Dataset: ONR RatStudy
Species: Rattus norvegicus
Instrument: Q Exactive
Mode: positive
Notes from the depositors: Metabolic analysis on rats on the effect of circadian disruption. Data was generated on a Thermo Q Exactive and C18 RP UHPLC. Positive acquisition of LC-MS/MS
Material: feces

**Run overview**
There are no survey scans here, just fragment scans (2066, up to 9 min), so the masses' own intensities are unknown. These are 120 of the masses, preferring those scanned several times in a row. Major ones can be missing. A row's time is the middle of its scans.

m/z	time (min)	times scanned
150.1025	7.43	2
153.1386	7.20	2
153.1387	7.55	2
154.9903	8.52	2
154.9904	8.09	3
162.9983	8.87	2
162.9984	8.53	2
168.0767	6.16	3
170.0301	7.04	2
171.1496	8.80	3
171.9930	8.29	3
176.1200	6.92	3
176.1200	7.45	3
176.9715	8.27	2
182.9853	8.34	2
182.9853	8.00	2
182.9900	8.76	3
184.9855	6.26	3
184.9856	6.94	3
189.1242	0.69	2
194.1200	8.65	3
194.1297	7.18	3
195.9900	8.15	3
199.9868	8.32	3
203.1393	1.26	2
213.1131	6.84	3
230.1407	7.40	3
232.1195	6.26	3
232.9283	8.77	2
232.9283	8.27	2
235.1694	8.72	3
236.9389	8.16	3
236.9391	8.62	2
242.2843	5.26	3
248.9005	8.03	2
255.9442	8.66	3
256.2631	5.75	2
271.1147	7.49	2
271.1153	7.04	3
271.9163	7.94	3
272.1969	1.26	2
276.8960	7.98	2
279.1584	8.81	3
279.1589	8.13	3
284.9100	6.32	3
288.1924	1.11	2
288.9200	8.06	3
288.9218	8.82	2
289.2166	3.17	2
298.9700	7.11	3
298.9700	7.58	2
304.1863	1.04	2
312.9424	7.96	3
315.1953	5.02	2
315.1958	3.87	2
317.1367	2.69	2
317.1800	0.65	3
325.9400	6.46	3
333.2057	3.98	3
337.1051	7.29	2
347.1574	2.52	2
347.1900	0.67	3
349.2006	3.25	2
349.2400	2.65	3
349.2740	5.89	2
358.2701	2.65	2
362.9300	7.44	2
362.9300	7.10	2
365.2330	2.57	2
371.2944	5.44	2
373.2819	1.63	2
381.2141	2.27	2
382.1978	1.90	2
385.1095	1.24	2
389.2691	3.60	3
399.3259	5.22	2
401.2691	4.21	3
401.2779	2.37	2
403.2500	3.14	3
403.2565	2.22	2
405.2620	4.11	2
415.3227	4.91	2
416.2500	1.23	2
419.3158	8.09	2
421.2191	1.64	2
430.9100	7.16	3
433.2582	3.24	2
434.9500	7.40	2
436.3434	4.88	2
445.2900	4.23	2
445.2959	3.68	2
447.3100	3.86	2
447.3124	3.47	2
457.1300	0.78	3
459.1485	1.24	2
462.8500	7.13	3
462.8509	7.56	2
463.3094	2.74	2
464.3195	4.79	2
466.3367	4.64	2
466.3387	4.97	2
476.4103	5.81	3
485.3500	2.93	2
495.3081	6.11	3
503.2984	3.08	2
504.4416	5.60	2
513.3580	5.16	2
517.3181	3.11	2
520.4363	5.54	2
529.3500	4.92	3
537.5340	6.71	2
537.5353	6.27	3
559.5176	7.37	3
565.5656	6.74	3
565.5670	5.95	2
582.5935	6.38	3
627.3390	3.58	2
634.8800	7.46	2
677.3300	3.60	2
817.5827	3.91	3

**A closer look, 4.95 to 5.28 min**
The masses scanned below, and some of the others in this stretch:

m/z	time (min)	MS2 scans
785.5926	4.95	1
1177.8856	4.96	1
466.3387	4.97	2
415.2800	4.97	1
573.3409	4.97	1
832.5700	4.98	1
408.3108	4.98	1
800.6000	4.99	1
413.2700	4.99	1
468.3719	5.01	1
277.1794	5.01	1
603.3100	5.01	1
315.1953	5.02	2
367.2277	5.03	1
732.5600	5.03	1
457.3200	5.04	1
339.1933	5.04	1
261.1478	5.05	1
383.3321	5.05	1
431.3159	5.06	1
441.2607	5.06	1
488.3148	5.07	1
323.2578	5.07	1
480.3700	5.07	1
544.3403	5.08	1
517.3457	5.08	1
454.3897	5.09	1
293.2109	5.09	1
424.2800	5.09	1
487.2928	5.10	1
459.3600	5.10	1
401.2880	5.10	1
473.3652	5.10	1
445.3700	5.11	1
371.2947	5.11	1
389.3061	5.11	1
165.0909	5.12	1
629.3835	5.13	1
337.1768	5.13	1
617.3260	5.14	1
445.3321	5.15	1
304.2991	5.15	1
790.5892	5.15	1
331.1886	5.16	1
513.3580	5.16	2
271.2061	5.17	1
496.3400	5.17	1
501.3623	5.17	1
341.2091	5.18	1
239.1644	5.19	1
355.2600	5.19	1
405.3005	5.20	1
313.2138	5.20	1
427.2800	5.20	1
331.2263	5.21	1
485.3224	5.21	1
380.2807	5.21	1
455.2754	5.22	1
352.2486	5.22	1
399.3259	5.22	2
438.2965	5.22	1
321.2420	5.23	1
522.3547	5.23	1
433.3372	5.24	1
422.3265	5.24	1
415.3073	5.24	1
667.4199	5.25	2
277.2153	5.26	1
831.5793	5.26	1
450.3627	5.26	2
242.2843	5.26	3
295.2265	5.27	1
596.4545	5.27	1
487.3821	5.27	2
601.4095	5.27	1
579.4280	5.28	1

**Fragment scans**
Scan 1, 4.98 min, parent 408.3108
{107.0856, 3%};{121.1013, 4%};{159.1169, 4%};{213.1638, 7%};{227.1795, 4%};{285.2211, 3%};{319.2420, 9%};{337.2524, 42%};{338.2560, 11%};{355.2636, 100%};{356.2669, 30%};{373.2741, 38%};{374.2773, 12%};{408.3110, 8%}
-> Composition C24H42NO4+; not identified further.
Fragment ions:
- 121.1013 = C9H13+
- 213.1638 = C16H21+
- 319.2420 = C24H31+
- 337.2524 = C24H33O+
- 355.2636 = C24H35O2+ (2 H2O + NH3 lost)
- 373.2741 = C24H37O3+ (H2O + NH3 lost)
- 408.3110 = C24H42NO4+ (precursor)

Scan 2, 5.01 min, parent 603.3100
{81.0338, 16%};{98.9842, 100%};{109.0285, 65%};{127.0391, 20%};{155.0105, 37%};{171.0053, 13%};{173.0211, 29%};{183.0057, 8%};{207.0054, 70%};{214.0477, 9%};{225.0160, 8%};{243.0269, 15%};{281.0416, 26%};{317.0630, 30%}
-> Best ion formula, uncertain: C26H52O13P+.
Fragment ions:
- 81.0338 = C5H5O+
- 98.9842 = H4O4P+
- 109.0285 = C6H5O2+
- 127.0391 = C6H7O3+
- 155.0105 = C3H8O5P+
- 171.0053 = C3H8O6P+
- 173.0211 = C3H10O6P+
- 183.0057 = C4H8O6P+
- 207.0054 = C6H8O6P+
- 225.0160 = C6H10O7P+
- 243.0269 = C6H12O8P+
- 281.0416 = C9H14O8P+
- 317.0630 = C9H18O10P+

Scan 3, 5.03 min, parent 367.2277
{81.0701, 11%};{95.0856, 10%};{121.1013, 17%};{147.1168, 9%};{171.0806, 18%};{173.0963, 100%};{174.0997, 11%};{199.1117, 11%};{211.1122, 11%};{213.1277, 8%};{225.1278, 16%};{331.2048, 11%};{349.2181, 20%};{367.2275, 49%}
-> Composition C24H31O3+; not identified further. Likely class: Steroids and steroid derivatives.
Fragment ions:
- 81.0701 = C6H9+
- 95.0856 = C7H11+
- 121.1013 = C9H13+
- 147.1168 = C11H15+
- 171.0806 = C12H11O+ (C12H20O2 lost)
- 173.0963 = C12H13O+ (C12H18O2 lost)
- 199.1117 = C14H15O+ (C10H16O2 lost)
- 211.1122 = C15H15O+ (C9H16O2 lost)
- 213.1277 = C15H17O+ (C9H14O2 lost)
- 225.1278 = C16H17O+ (C8H14O2 lost)
- 331.2048 = C24H27O+ (2 H2O lost)
- 349.2181 = C24H29O2+ (H2O lost)
- 367.2275 = C24H31O3+ (precursor)

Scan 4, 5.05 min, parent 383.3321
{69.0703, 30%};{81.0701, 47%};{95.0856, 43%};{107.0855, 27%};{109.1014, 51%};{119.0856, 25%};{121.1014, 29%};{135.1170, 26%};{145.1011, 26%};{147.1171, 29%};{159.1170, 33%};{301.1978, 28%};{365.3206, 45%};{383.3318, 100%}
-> Composition C27H43O+; not identified further. Likely class: Steroids and steroid derivatives. May be an in-source fragment.
Fragment ions:
- 69.0703 = C5H9+
- 81.0701 = C6H9+
- 95.0856 = C7H11+
- 107.0855 = C8H11+
- 109.1014 = C8H13+
- 119.0856 = C9H11+
- 121.1014 = C9H13+
- 135.1170 = C10H15+
- 145.1011 = C11H13+
- 147.1171 = C11H15+
- 159.1170 = C12H15+
- 365.3206 = C27H41+ (H2O lost)
- 383.3318 = C27H43O+ (precursor)

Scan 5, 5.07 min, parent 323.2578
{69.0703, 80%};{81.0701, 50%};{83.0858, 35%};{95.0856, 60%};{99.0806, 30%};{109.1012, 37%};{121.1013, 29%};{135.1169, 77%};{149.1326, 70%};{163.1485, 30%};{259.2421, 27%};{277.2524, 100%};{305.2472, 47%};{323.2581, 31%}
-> Likely formula C20H34O3 ([M+H]+, ion C20H35O3+). Likely class: Prenol lipids.
Possible structures for C20H34O3 [M+H]+ (probability):
- Imbricatolic Acid, C=C1CCC2C(C)(C(=O)O)CCCC2(C)C1CCC(C)CCO, p=13%
- other, p=87%
Fragment ions:
- 69.0703 = C5H9+
- 81.0701 = C6H9+
- 83.0858 = C6H11+
- 95.0856 = C7H11+
- 99.0806 = C6H11O+
- 109.1012 = C8H13+
- 121.1013 = C9H13+
- 135.1169 = C10H15+ (C10H20O3 lost)
- 149.1326 = C11H17+ (C9H18O3 lost)
- 163.1485 = C12H19+ (C8H16O3 lost)
- 259.2421 = C19H31+ (CH2O2 + H2O lost)
- 277.2524 = C19H33O+ (CH2O2 lost)
- 305.2472 = C20H33O2+ (H2O lost)
- 323.2581 = C20H35O3+ (precursor)

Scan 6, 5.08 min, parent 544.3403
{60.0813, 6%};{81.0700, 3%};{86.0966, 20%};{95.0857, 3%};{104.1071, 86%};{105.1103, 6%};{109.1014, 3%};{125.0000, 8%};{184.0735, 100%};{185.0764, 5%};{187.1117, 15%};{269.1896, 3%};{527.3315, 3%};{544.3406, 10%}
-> Fragments are those of a lysophosphatidylcholine. Mass fits LPC 20:4, C28H50NO7P, as [M+H]+.
Fragment ions:
- 60.0813 = C3H10N+
- 86.0966 = C5H12N+
- 104.1071 = C5H14NO+
- 125.0000 = C2H6O4P+
- 184.0735 = C5H15NO4P+
- 187.1117 = C13H15O+
- 544.3406 = C28H51NO7P+ (precursor)

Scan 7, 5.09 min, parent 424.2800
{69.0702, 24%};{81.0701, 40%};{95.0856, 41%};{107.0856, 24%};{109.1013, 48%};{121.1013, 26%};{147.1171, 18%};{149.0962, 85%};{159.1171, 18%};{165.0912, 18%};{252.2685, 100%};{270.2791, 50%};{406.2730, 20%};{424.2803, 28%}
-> Best ion formula, uncertain: C20H43NO6P+. This scan alone may not settle the call.
Fragment ions:
- 69.0702 = C5H9+
- 81.0701 = C6H9+
- 95.0856 = C7H11+
- 107.0856 = C8H11+
- 109.1013 = C8H13+
- 121.1013 = C9H13+
- 147.1171 = C11H15+
- 149.0962 = C10H13O+
- 159.1171 = C12H15+
- 165.0912 = C10H13O2+
- 252.2685 = C17H34N+ (C3H9O6P lost)
- 270.2791 = C17H36NO+ (C3H7O5P lost)
- 406.2730 = C20H41NO5P+ (H2O lost)
- 424.2803 = C20H43NO6P+ (precursor)

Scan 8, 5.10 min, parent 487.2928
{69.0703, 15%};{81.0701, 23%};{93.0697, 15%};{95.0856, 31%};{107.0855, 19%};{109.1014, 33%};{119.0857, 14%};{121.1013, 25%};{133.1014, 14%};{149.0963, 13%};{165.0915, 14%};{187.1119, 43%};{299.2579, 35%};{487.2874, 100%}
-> Formula C25H42O9 ([M+H]+), rings plus double bonds: 5. No structure assigned.
Fragment ions:
- 69.0703 = C5H9+
- 81.0701 = C6H9+
- 93.0697 = C7H9+
- 95.0856 = C7H11+
- 107.0855 = C8H11+
- 109.1014 = C8H13+
- 119.0857 = C9H11+
- 121.1013 = C9H13+
- 133.1014 = C10H13+
- 149.0963 = C10H13O+
- 165.0915 = C10H13O2+
- 187.1119 = C13H15O+
- 299.2579 = C18H35O3+ (C7H8O6 lost)
- 487.2874 = C25H43O9+ (precursor)

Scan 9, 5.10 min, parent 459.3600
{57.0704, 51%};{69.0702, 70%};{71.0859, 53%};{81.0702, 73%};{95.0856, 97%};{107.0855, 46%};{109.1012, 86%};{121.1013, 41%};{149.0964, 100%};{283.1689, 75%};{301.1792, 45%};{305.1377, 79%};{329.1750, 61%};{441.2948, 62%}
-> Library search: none. Ranked ion formulas (unconfirmed): C33H47O+, score 0.12. By mass alone: 121.1013 C9H13+, 109.1012 C8H13+, 107.0855 C8H11+, 95.0856 C7H11+, 81.0702 C6H9+, 71.0859 C5H11+, 69.0702 C5H9+, 57.0704 C4H9+.

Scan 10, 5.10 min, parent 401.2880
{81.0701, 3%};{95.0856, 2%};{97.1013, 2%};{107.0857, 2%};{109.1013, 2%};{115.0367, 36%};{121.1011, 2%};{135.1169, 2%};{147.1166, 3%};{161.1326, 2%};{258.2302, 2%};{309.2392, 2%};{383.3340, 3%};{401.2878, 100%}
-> Likely formula C20H42O6 ([M+Na]+, ion C20H42NaO6+). This scan alone may not settle the call.
Fragment ions:
- 81.0701 = C6H9+
- 95.0856 = C7H11+
- 97.1013 = C7H13+
- 107.0857 = C8H11+
- 109.1013 = C8H13+
- 115.0367 = C3H8NaO3+
- 121.1011 = C9H13+
- 135.1169 = C10H15+
- 147.1166 = C11H15+
- 161.1326 = C12H17+
- 309.2392 = C17H34NaO3+ (C3H8O3 lost)
- 401.2878 = C20H42NaO6+ (precursor)

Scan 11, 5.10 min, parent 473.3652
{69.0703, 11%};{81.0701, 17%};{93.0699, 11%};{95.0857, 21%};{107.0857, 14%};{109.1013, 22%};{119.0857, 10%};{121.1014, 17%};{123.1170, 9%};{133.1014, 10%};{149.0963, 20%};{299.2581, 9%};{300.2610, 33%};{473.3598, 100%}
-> Best ion formula, uncertain: C30H49O4+.
Fragment ions:
- 69.0703 = C5H9+
- 81.0701 = C6H9+
- 93.0699 = C7H9+
- 95.0857 = C7H11+
- 107.0857 = C8H11+
- 109.1013 = C8H13+
- 119.0857 = C9H11+
- 121.1014 = C9H13+
- 123.1170 = C9H15+
- 133.1014 = C10H13+
- 149.0963 = C10H13O+
- 299.2581 = C18H35O3+ (C12H14O lost)
- 473.3598 = C30H49O4+ (precursor)

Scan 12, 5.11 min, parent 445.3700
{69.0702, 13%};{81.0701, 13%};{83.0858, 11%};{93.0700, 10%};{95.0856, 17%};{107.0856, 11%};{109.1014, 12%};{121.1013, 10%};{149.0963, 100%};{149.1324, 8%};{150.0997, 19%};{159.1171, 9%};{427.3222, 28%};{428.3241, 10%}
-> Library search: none. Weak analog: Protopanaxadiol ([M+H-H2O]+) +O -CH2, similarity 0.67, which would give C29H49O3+. Ranked ion formulas (unconfirmed): C29H49O3+, score 0.19. By mass alone: 159.1171 C12H15+, 149.1324 C11H17+, 121.1013 C9H13+, 109.1014 C8H13+, 107.0856 C8H11+, 95.0856 C7H11+, 93.0700 C7H9+, 83.0858 C6H11+, 81.0701 C6H9+, 69.0702 C5H9+.

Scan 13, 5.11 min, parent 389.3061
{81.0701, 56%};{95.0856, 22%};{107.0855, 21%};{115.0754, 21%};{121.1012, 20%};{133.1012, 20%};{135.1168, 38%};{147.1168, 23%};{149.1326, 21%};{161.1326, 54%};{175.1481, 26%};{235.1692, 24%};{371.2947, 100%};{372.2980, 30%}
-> Composition C25H41O3+; not identified further. Likely class: Steroids and steroid derivatives.
Possible structures for C25H42O4 [M+H-H2O]+ (probability):
- Methyl Deoxycholate, COC(=O)CCC(C)C1CCC2C3CCC4CC(O)CCC4(C)C3CC(O)C12C, p=23%
- COC1CCC2(C)C(CCC3C2CC(O)C2(C)C(C(C)CCC(=O)O)CCC32)C1, p=3%
- other, p=74%
Fragment ions:
- 81.0701 = C6H9+
- 95.0856 = C7H11+
- 107.0855 = C8H11+
- 115.0754 = C6H11O2+
- 121.1012 = C9H13+
- 133.1012 = C10H13+
- 135.1168 = C10H15+
- 147.1168 = C11H15+
- 149.1326 = C11H17+
- 161.1326 = C12H17+
- 175.1481 = C13H19+
- 235.1692 = C15H23O2+ (C10H18O lost)
- 371.2947 = C25H39O2+ (H2O lost)

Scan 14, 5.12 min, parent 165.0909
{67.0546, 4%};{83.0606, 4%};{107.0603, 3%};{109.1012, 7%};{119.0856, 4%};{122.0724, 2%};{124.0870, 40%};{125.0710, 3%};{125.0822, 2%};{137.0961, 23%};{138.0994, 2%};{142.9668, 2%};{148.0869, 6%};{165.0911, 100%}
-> Likely formula C10H12O2 ([M+H]+, ion C10H13O2+).

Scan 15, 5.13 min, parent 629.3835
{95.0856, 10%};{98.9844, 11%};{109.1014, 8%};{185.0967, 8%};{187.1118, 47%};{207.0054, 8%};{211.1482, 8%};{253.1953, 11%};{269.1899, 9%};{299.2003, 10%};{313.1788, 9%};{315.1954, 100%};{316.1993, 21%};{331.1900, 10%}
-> Best ion formula, uncertain: C40H53O6+.
Fragment ions:
- 95.0856 = C7H11+
- 109.1014 = C8H13+
- 185.0967 = C13H13O+
- 187.1118 = C13H15O+
- 211.1482 = C16H19+
- 253.1953 = C19H25+
- 269.1899 = C19H25O+
- 299.2003 = C20H27O2+
- 313.1788 = C20H25O3+
- 315.1954 = C20H27O3+
- 331.1900 = C20H27O4+

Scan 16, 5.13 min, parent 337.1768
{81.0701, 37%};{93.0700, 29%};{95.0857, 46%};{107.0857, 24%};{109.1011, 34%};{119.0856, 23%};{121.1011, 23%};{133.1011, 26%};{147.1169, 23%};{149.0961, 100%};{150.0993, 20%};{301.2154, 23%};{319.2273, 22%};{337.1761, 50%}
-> Tentatively 4-Oxoretinoic acid, CC(C=CC1=C(C)C(=O)CCC1(C)C)=CC=CC(C)=CC(=O)O or a related isomer (C20H26O3, [M+Na]+). This scan alone may not settle the call.
Possible structures for C20H26O3 [M+Na]+ (probability):
- 4-Oxoretinoic acid, CC(C=CC1=C(C)C(=O)CCC1(C)C)=CC=CC(C)=CC(=O)O, p=28%
- CC(C)C1=C2C3CC=C(C=O)CC(=O)C3(C)CCC2(C=O)CC1, p=4%
- Momilactone A, C=CC1(C)CCC2C(=CC3OC(=O)C4(C)C(=O)CCC2(C)C34)C1, p=4%
- DACP analog of retinoic acid, CC(=O)C1=C(C=CC(C)=CC=CC(C)=CC(=O)O)C(C)(C)CC1, p=3%
- other, p=61%
Fragment ions:
- 81.0701 = C6H9+
- 93.0700 = C7H9+
- 95.0857 = C7H11+
- 107.0857 = C8H11+
- 109.1011 = C8H13+
- 119.0856 = C9H11+
- 121.1011 = C9H13+
- 133.1011 = C10H13+
- 147.1169 = C11H15+ (C9H11NaO3 lost)
- 149.0961 = C10H13O+ (C10H13NaO2 lost)
- 337.1761 = C20H26NaO3+ (precursor)

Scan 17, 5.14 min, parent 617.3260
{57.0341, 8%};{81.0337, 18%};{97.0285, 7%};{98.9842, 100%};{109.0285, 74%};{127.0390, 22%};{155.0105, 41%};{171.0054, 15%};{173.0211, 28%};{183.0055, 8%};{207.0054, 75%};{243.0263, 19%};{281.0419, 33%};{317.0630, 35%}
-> Likely formula C27H53O13P ([M+H]+, ion C27H54O13P+).
Fragment ions:
- 57.0341 = C3H5O+
- 81.0337 = C5H5O+
- 97.0285 = C5H5O2+
- 98.9842 = H4O4P+
- 109.0285 = C6H5O2+
- 127.0390 = C6H7O3+
- 155.0105 = C3H8O5P+
- 171.0054 = C3H8O6P+
- 173.0211 = C3H10O6P+
- 183.0055 = C4H8O6P+
- 207.0054 = C6H8O6P+
- 243.0263 = C6H12O8P+
- 281.0419 = C9H14O8P+
- 317.0630 = C9H18O10P+

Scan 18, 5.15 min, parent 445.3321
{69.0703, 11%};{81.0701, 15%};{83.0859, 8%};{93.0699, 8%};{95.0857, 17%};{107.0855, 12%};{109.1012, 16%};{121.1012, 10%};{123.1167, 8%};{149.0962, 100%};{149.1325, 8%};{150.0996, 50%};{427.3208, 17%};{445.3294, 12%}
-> Composition C28H45O4+; not identified further.
Fragment ions:
- 69.0703 = C5H9+
- 81.0701 = C6H9+
- 83.0859 = C6H11+
- 93.0699 = C7H9+
- 95.0857 = C7H11+
- 107.0855 = C8H11+
- 109.1012 = C8H13+
- 121.1012 = C9H13+
- 123.1167 = C9H15+
- 149.0962 = C10H13O+
- 149.1325 = C11H17+
- 427.3208 = C28H43O3+ (H2O lost)
- 445.3294 = C28H45O4+ (precursor)

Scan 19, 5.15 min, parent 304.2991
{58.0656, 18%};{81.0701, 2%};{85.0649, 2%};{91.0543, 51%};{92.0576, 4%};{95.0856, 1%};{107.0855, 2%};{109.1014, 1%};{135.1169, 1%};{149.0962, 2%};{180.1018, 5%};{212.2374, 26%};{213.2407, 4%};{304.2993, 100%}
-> Tentatively Benzododecinium, CCCCCCCCCCCC[N+](C)(C)Cc1ccccc1 or a related isomer (C21H38N, [M]+). Likely class: Benzene and substituted derivatives.
Fragment ions:
- 58.0656 = C3H8N+
- 91.0543 = C7H7+
- 212.2374 = C14H30N+ (C7H8 lost)
- 304.2993 = C21H38N+ (precursor)

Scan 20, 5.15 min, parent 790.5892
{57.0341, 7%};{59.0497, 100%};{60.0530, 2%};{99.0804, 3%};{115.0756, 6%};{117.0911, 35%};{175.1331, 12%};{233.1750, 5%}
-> [M+NH4]+ of C39H80O14, probably CC(O)COC(C)COC(C)COC(C)COC(C)COC(C)COC(C)COC(C)COC(C)COC(C)COC(C)COC(C)COC(C)CO. Likely class: Organooxygen compounds.
Possible structures for C39H80O14 [M+NH4]+ (probability):
- CC(O)COC(C)COC(C)COC(C)COC(C)COC(C)COC(C)COC(C)COC(C)COC(C)COC(C)COC(C)COC(C)CO, p=77%
- other, p=23%
Fragment ions:
- 57.0341 = C3H5O+
- 59.0497 = C3H7O+
- 115.0756 = C6H11O2+
- 117.0911 = C6H13O2+
- 175.1331 = C9H19O3+
- 233.1750 = C12H25O4+

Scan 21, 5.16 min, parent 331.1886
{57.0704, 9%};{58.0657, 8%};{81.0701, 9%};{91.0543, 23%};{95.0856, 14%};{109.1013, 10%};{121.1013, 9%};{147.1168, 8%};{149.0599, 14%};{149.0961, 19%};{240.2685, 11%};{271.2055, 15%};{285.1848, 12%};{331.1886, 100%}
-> Best ion formula, uncertain: C20H27O4+. This scan alone may not settle the call.
Possible structures for C20H26O4 [M+H]+ (probability):
- 15-Hydroxy-7-oxodehydroabietic acid, CC(C)(O)c1ccc2c(c1)C(=O)CC1C(C)(C(=O)O)CCCC21C, p=18%
- CC1(C(=O)O)CCCC2(C)C1CCC1(C)c3cocc3C(=O)CC12, p=7%
- other, p=75%
Fragment ions:
- 57.0704 = C4H9+
- 81.0701 = C6H9+
- 91.0543 = C7H7+
- 95.0856 = C7H11+
- 109.1013 = C8H13+
- 121.1013 = C9H13+
- 147.1168 = C11H15+ (C9H12O4 lost)
- 149.0599 = C9H9O2+ (C11H18O2 lost)
- 149.0961 = C10H13O+ (C10H14O3 lost)
- 285.1848 = C19H25O2+ (CH2O2 lost)
- 331.1886 = C20H27O4+ (precursor)

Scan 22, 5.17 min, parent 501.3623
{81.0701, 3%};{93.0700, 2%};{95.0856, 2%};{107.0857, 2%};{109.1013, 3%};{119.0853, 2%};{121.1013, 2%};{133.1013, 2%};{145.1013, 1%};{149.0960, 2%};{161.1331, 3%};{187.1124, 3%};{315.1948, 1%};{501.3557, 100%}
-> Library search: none. No confident formula. By mass alone: 161.1331 C12H17+, 145.1013 C11H13+, 133.1013 C10H13+, 121.1013 C9H13+, 119.0853 C9H11+, 109.1013 C8H13+, 107.0857 C8H11+, 95.0856 C7H11+, 93.0700 C7H9+, 81.0701 C6H9+.

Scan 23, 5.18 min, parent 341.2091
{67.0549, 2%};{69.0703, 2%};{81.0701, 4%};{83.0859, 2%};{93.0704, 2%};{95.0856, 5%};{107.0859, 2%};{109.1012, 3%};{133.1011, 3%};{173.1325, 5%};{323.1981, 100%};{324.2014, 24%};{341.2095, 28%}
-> Likely formula C20H30O3 ([M+Na]+, ion C20H30NaO3+).
Possible structures for C20H30O3 [M+Na]+ (probability):
- 12-Hydroxyabietic acid, CC(C)C1=CC2=CCC3C(C)(C(=O)O)CCCC3(C)C2CC1O, p=6%
- (Ent-7alpha)-7-Hydroxy-8(14),15-pimaradien-19-oic acid, C=CC1(C)C=C2C(O)CC3C(C)(C(=O)O)CCCC3(C)C2CC1, p=6%
- other, p=88%
Fragment ions:
- 81.0701 = C6H9+
- 95.0856 = C7H11+
- 173.1325 = C13H17+ (C7H13NaO3 lost)
- 323.1981 = C20H28NaO2+ (H2O lost)
- 341.2095 = C20H30NaO3+ (precursor)

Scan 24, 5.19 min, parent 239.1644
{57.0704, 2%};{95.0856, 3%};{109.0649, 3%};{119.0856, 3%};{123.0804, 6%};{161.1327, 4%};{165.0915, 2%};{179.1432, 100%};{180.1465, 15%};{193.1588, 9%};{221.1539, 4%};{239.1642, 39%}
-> Tentatively 3,4-Dimethyl-5-pentyl-2-furanpropanoic acid, CCCCCc1oc(CCC(=O)O)c(C)c1C or a related isomer (C14H22O3, [M+H]+).
Possible structures for C14H22O3 [M+H]+ (probability):
- 3,4-Dimethyl-5-pentyl-2-furanpropanoic acid, CCCCCc1oc(CCC(=O)O)c(C)c1C, p=43%
- other, p=57%
Fragment ions:
- 123.0804 = C8H11O+ (C6H12O2 lost)
- 161.1327 = C12H17+ (C2H6O3 lost)
- 179.1432 = C12H19O+ (C2H4O2 lost)
- 193.1588 = C13H21O+ (CH2O2 lost)
- 239.1642 = C14H23O3+ (precursor)

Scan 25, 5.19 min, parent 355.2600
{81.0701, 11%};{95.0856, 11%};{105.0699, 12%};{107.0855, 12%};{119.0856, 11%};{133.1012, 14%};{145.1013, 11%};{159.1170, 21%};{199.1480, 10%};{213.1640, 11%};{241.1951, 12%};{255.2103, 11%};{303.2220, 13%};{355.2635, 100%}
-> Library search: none. No confident formula. By mass alone: 159.1170 C12H15+, 145.1013 C11H13+, 133.1012 C10H13+, 119.0856 C9H11+, 107.0855 C8H11+, 105.0699 C8H9+, 95.0856 C7H11+, 81.0701 C6H9+.

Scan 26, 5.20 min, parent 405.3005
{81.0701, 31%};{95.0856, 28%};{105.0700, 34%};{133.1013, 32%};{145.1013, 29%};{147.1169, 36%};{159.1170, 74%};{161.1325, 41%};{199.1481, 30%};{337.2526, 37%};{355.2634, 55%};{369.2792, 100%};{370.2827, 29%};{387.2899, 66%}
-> Composition C25H41O4+; not identified further. Likely class: Steroids and steroid derivatives.
Fragment ions:
- 81.0701 = C6H9+
- 95.0856 = C7H11+
- 105.0700 = C8H9+
- 133.1013 = C10H13+
- 145.1013 = C11H13+
- 147.1169 = C11H15+
- 159.1170 = C12H15+
- 161.1325 = C12H17+
- 199.1481 = C15H19+
- 337.2526 = C24H33O+
- 355.2634 = C24H35O2+
- 369.2792 = C25H37O2+ (2 H2O lost)
- 387.2899 = C25H39O3+ (H2O lost)

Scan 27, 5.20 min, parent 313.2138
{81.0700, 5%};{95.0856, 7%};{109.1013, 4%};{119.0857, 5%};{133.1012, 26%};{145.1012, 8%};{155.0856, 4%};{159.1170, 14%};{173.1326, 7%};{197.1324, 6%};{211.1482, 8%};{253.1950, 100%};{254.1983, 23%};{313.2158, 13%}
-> Composition C21H29O2+; not identified further.
Fragment ions:
- 81.0700 = C6H9+
- 95.0856 = C7H11+
- 109.1013 = C8H13+
- 119.0857 = C9H11+ (C12H18O2 lost)
- 133.1012 = C10H13+ (C11H16O2 lost)
- 145.1012 = C11H13+ (C10H16O2 lost)
- 155.0856 = C12H11+ (C9H18O2 lost)
- 159.1170 = C12H15+ (C9H14O2 lost)
- 173.1326 = C13H17+ (C8H12O2 lost)
- 197.1324 = C15H17+ (C6H12O2 lost)
- 211.1482 = C16H19+ (C5H10O2 lost)
- 253.1950 = C19H25+ (C2H4O2 lost)
- 313.2158 = C21H29O2+ (precursor)

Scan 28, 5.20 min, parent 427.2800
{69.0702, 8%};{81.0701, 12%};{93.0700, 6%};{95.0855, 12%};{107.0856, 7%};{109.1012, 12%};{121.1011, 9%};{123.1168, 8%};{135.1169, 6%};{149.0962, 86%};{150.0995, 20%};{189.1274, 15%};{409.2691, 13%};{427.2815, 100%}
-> Best ion formula, uncertain: C25H40NaO4+. This scan alone may not settle the call.
Fragment ions:
- 69.0702 = C5H9+
- 81.0701 = C6H9+
- 93.0700 = C7H9+
- 95.0855 = C7H11+
- 107.0856 = C8H11+
- 109.1012 = C8H13+
- 121.1011 = C9H13+
- 123.1168 = C9H15+
- 135.1169 = C10H15+
- 149.0962 = C10H13O+
- 189.1274 = C13H17O+
- 409.2691 = C25H38NaO3+ (H2O lost)
- 427.2815 = C25H40NaO4+ (precursor)

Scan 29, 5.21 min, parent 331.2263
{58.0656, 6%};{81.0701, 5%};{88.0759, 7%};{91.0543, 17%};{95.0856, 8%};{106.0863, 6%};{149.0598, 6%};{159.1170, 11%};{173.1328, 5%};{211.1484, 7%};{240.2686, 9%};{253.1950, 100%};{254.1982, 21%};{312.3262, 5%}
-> Composition C21H31O3+; not identified further.
Fragment ions:
- 81.0701 = C6H9+
- 91.0543 = C7H7+
- 95.0856 = C7H11+
- 149.0598 = C9H9O2+ (C12H22O lost)
- 159.1170 = C12H15+ (C9H16O3 lost)
- 173.1328 = C13H17+ (C8H14O3 lost)
- 211.1484 = C16H19+ (C5H12O3 lost)
- 253.1950 = C19H25+ (C2H6O3 lost)

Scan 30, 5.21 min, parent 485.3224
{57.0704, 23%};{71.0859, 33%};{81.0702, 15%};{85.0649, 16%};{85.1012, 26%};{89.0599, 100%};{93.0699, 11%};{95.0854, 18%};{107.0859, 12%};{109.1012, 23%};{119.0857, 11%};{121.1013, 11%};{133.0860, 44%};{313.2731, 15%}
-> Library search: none. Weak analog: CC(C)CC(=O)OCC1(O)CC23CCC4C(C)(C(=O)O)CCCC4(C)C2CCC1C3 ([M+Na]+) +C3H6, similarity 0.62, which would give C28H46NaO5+. Ranked ion formulas (unconfirmed): C25H45N2O7+, score 0.61. The first would be C25H44N2O7 as [M+H]+. Under C25H45N2O7+: assigned ions: 313.2731 C19H37O3+, 121.1013 C9H13+, 119.0857 C9H11+, 109.1012 C8H13+, 107.0859 C8H11+, 95.0854 C7H11+, 93.0699 C7H9+, 85.1012 C6H13+, 85.0649 C5H9O+, 81.0702 C6H9+, 71.0859 C5H11+, 57.0704 C4H9+.

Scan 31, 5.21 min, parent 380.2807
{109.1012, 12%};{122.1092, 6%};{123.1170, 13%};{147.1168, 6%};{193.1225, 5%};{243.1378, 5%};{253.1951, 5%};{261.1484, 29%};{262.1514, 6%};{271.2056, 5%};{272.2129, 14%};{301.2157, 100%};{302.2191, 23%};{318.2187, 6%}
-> Likely formula C22H34O4 ([M+NH4]+, ion C22H38NO4+). Likely class: Prenol lipids.
Fragment ions:
- 109.1012 = C8H13+
- 123.1170 = C9H15+
- 147.1168 = C11H15+
- 193.1225 = C12H17O2+ (C10H21NO2 lost)
- 253.1951 = C19H25+
- 271.2056 = C19H27O+
- 272.2129 = C19H28O+•
- 301.2157 = C20H29O2+

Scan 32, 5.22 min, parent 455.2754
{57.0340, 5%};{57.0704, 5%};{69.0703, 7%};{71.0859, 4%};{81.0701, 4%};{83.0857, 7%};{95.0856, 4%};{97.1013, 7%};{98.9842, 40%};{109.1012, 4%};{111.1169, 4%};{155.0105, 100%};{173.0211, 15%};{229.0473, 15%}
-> Tentatively the lipid LPG O-15:1 (C21H43O8P, [M+H]+).
Fragment ions:
- 57.0340 = C3H5O+
- 57.0704 = C4H9+
- 69.0703 = C5H9+
- 83.0857 = C6H11+
- 95.0856 = C7H11+
- 97.1013 = C7H13+
- 98.9842 = H4O4P+
- 155.0105 = C3H8O5P+
- 173.0211 = C3H10O6P+
- 229.0473 = C6H14O7P+

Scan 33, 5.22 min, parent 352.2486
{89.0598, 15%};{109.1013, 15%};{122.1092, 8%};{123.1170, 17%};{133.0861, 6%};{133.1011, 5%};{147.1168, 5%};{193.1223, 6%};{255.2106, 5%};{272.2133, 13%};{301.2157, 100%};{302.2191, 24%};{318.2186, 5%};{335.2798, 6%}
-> Best ion formula, uncertain: C20H34NO4+.

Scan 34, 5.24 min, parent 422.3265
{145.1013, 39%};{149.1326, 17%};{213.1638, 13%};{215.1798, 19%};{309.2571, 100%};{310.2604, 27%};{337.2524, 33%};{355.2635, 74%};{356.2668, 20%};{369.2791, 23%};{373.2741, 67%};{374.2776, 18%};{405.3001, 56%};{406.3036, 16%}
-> [M+NH4]+ of C25H40O4: methyl (3alpha)-3-hydroxy-12-oxocholan-24-oate, COC(=O)CCC(C)C1CCC2C3CCC4CC(O)CCC4(C)C3CC(=O)C12C, or an isomer much like it.
Possible structures for C25H40O4 [M+NH4]+ (probability):
- methyl (3alpha)-3-hydroxy-12-oxocholan-24-oate, COC(=O)CCC(C)C1CCC2C3CCC4CC(O)CCC4(C)C3CC(=O)C12C, p=36%
- COC1CCC2(C)C(CCC3C2CC(=O)C2(C)C(C(C)CCC(=O)O)CCC32)C1, p=9%
- COC(=O)CCC(C)C1CCC2C3CCC4CCCCC4(C)C3C(O)C(=O)C12C, p=3%
- other, p=52%
Fragment ions:
- 145.1013 = C11H13+
- 149.1326 = C11H17+
- 213.1638 = C16H21+
- 215.1798 = C16H23+
- 309.2571 = C23H33+
- 337.2524 = C24H33O+
- 355.2635 = C24H35O2+
- 369.2791 = C25H37O2+ (2 H2O + NH3 lost)
- 373.2741 = C24H37O3+
- 405.3001 = C25H41O4+ (NH3 lost)

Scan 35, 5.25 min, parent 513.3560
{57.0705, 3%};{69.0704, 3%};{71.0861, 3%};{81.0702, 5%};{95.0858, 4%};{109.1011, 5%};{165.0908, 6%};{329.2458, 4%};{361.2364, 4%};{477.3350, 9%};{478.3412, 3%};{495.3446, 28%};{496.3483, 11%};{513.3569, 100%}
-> Best ion formula, uncertain: C32H49O5+. This scan alone may not settle the call.
Fragment ions:
- 57.0705 = C4H9+
- 69.0704 = C5H9+
- 71.0861 = C5H11+
- 81.0702 = C6H9+
- 95.0858 = C7H11+
- 109.1011 = C8H13+
- 165.0908 = C10H13O2+
- 329.2458 = C22H33O2+ (C10H16O3 lost)
- 361.2364 = C22H33O4+ (C10H16O lost)
- 477.3350 = C32H45O3+ (2 H2O lost)
- 495.3446 = C32H47O4+ (H2O lost)
- 513.3569 = C32H49O5+ (precursor)

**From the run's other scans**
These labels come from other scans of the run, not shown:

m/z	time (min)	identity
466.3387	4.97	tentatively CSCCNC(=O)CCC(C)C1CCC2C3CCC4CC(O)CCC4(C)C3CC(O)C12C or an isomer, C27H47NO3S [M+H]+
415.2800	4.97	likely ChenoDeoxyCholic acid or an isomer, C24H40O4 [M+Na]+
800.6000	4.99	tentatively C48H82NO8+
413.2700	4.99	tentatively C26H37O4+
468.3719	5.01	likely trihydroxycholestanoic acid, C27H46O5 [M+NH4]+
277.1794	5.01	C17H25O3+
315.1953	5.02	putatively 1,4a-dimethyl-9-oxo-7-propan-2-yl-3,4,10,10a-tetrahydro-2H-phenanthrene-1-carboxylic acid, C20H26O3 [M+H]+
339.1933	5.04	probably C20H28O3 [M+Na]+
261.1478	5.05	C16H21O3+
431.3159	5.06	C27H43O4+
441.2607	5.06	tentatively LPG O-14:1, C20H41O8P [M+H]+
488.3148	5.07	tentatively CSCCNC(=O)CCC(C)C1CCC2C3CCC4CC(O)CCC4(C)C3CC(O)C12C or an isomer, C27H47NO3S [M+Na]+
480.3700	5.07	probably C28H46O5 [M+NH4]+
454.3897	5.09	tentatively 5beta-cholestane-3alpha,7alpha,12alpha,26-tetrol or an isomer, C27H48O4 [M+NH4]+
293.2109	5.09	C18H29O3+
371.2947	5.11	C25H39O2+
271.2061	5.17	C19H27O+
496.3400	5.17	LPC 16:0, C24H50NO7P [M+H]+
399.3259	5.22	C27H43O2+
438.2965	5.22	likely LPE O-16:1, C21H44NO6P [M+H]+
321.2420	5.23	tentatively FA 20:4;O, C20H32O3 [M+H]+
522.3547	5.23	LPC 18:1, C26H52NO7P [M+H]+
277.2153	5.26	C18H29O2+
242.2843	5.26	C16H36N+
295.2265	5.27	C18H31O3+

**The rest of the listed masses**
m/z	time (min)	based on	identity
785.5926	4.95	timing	probably [2M+H]+ of the molecule that gives 415.2800 (likely ChenoDeoxyCholic acid or an isomer)
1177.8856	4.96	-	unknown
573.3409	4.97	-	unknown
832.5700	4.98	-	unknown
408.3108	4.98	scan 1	C24H42NO4+
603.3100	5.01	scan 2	tentatively C26H52O13P+
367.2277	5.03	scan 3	C24H31O3+
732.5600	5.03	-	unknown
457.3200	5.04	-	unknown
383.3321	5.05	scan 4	C27H43O+
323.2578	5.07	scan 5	probably C20H34O3 [M+H]+
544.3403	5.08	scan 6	LPC 20:4, C28H50NO7P [M+H]+
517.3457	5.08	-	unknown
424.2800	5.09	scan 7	tentatively C20H43NO6P+
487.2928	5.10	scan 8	probably C25H42O9 [M+H]+
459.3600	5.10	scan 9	unknown
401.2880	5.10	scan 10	probably C20H42O6 [M+Na]+
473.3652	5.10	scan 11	tentatively C30H49O4+
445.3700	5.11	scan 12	unknown
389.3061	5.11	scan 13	C25H41O3+
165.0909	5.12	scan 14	probably C10H12O2 [M+H]+
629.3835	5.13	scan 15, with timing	probably [2M+H]+ of the molecule that gives 337.1768 (tentatively 4-Oxoretinoic acid or an isomer)
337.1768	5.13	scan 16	tentatively 4-Oxoretinoic acid or an isomer, C20H26O3 [M+Na]+
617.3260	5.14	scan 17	probably C27H53O13P [M+H]+
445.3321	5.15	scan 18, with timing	probably [M+H-H2O]+ of the molecule that gives 480.3700 (C28H46O5)
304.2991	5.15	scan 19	tentatively Benzododecinium or an isomer, C21H38N [M]+, usually a lab contaminant
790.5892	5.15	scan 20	likely CC(O)COC(C)COC(C)COC(C)COC(C)COC(C)COC(C)COC(C)COC(C)COC(C)COC(C)COC(C)COC(C)CO, C39H80O14 [M+NH4]+, usually a lab contaminant
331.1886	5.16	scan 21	tentatively C20H27O4+
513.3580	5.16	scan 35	tentatively C32H49O5+
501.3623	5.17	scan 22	unknown
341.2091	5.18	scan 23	probably C20H30O3 [M+Na]+
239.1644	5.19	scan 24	tentatively 3,4-Dimethyl-5-pentyl-2-furanpropanoic acid or an isomer, C14H22O3 [M+H]+
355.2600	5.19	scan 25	unknown
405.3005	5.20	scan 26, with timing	probably [M+H]+ of the molecule that gives 422.3265 (C25H40O4)
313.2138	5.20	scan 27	C21H29O2+
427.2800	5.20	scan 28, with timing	probably [M+Na]+ of the molecule that gives 422.3265 (C25H40O4)
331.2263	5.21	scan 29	C21H31O3+
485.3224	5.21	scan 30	unknown
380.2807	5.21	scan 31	probably C22H34O4 [M+NH4]+
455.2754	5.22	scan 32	tentatively LPG O-15:1, C21H43O8P [M+H]+
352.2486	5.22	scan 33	tentatively C20H34NO4+
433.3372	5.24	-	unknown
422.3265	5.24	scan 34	methyl (3alpha)-3-hydroxy-12-oxocholan-24-oate or an isomer, C25H40O4 [M+NH4]+
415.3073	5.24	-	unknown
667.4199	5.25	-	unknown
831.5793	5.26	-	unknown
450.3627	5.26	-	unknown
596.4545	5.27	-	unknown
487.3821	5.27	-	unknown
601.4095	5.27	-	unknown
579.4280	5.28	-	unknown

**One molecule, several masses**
- At 4.97 min, 2 masses probably come from one molecule, likely ChenoDeoxyCholic acid or an isomer (C24H40O4): 415.2800 [M+Na]+ and 785.5926 [2M+H]+.
- At 5.07 min, 2 masses probably come from one molecule, C28H46O5: 480.3700 [M+NH4]+ and 445.3321 [M+H-H2O]+.
- At 5.13 min, 2 masses probably come from one molecule, tentatively 4-Oxoretinoic acid or an isomer (C20H26O3): 337.1768 [M+Na]+ and 629.3835 [2M+H]+.
- At 5.24 min, 3 masses probably come from one molecule, methyl (3alpha)-3-hydroxy-12-oxocholan-24-oate or an isomer (C25H40O4): 422.3265 [M+NH4]+, 405.3005 [M+H]+ and 427.2800 [M+Na]+.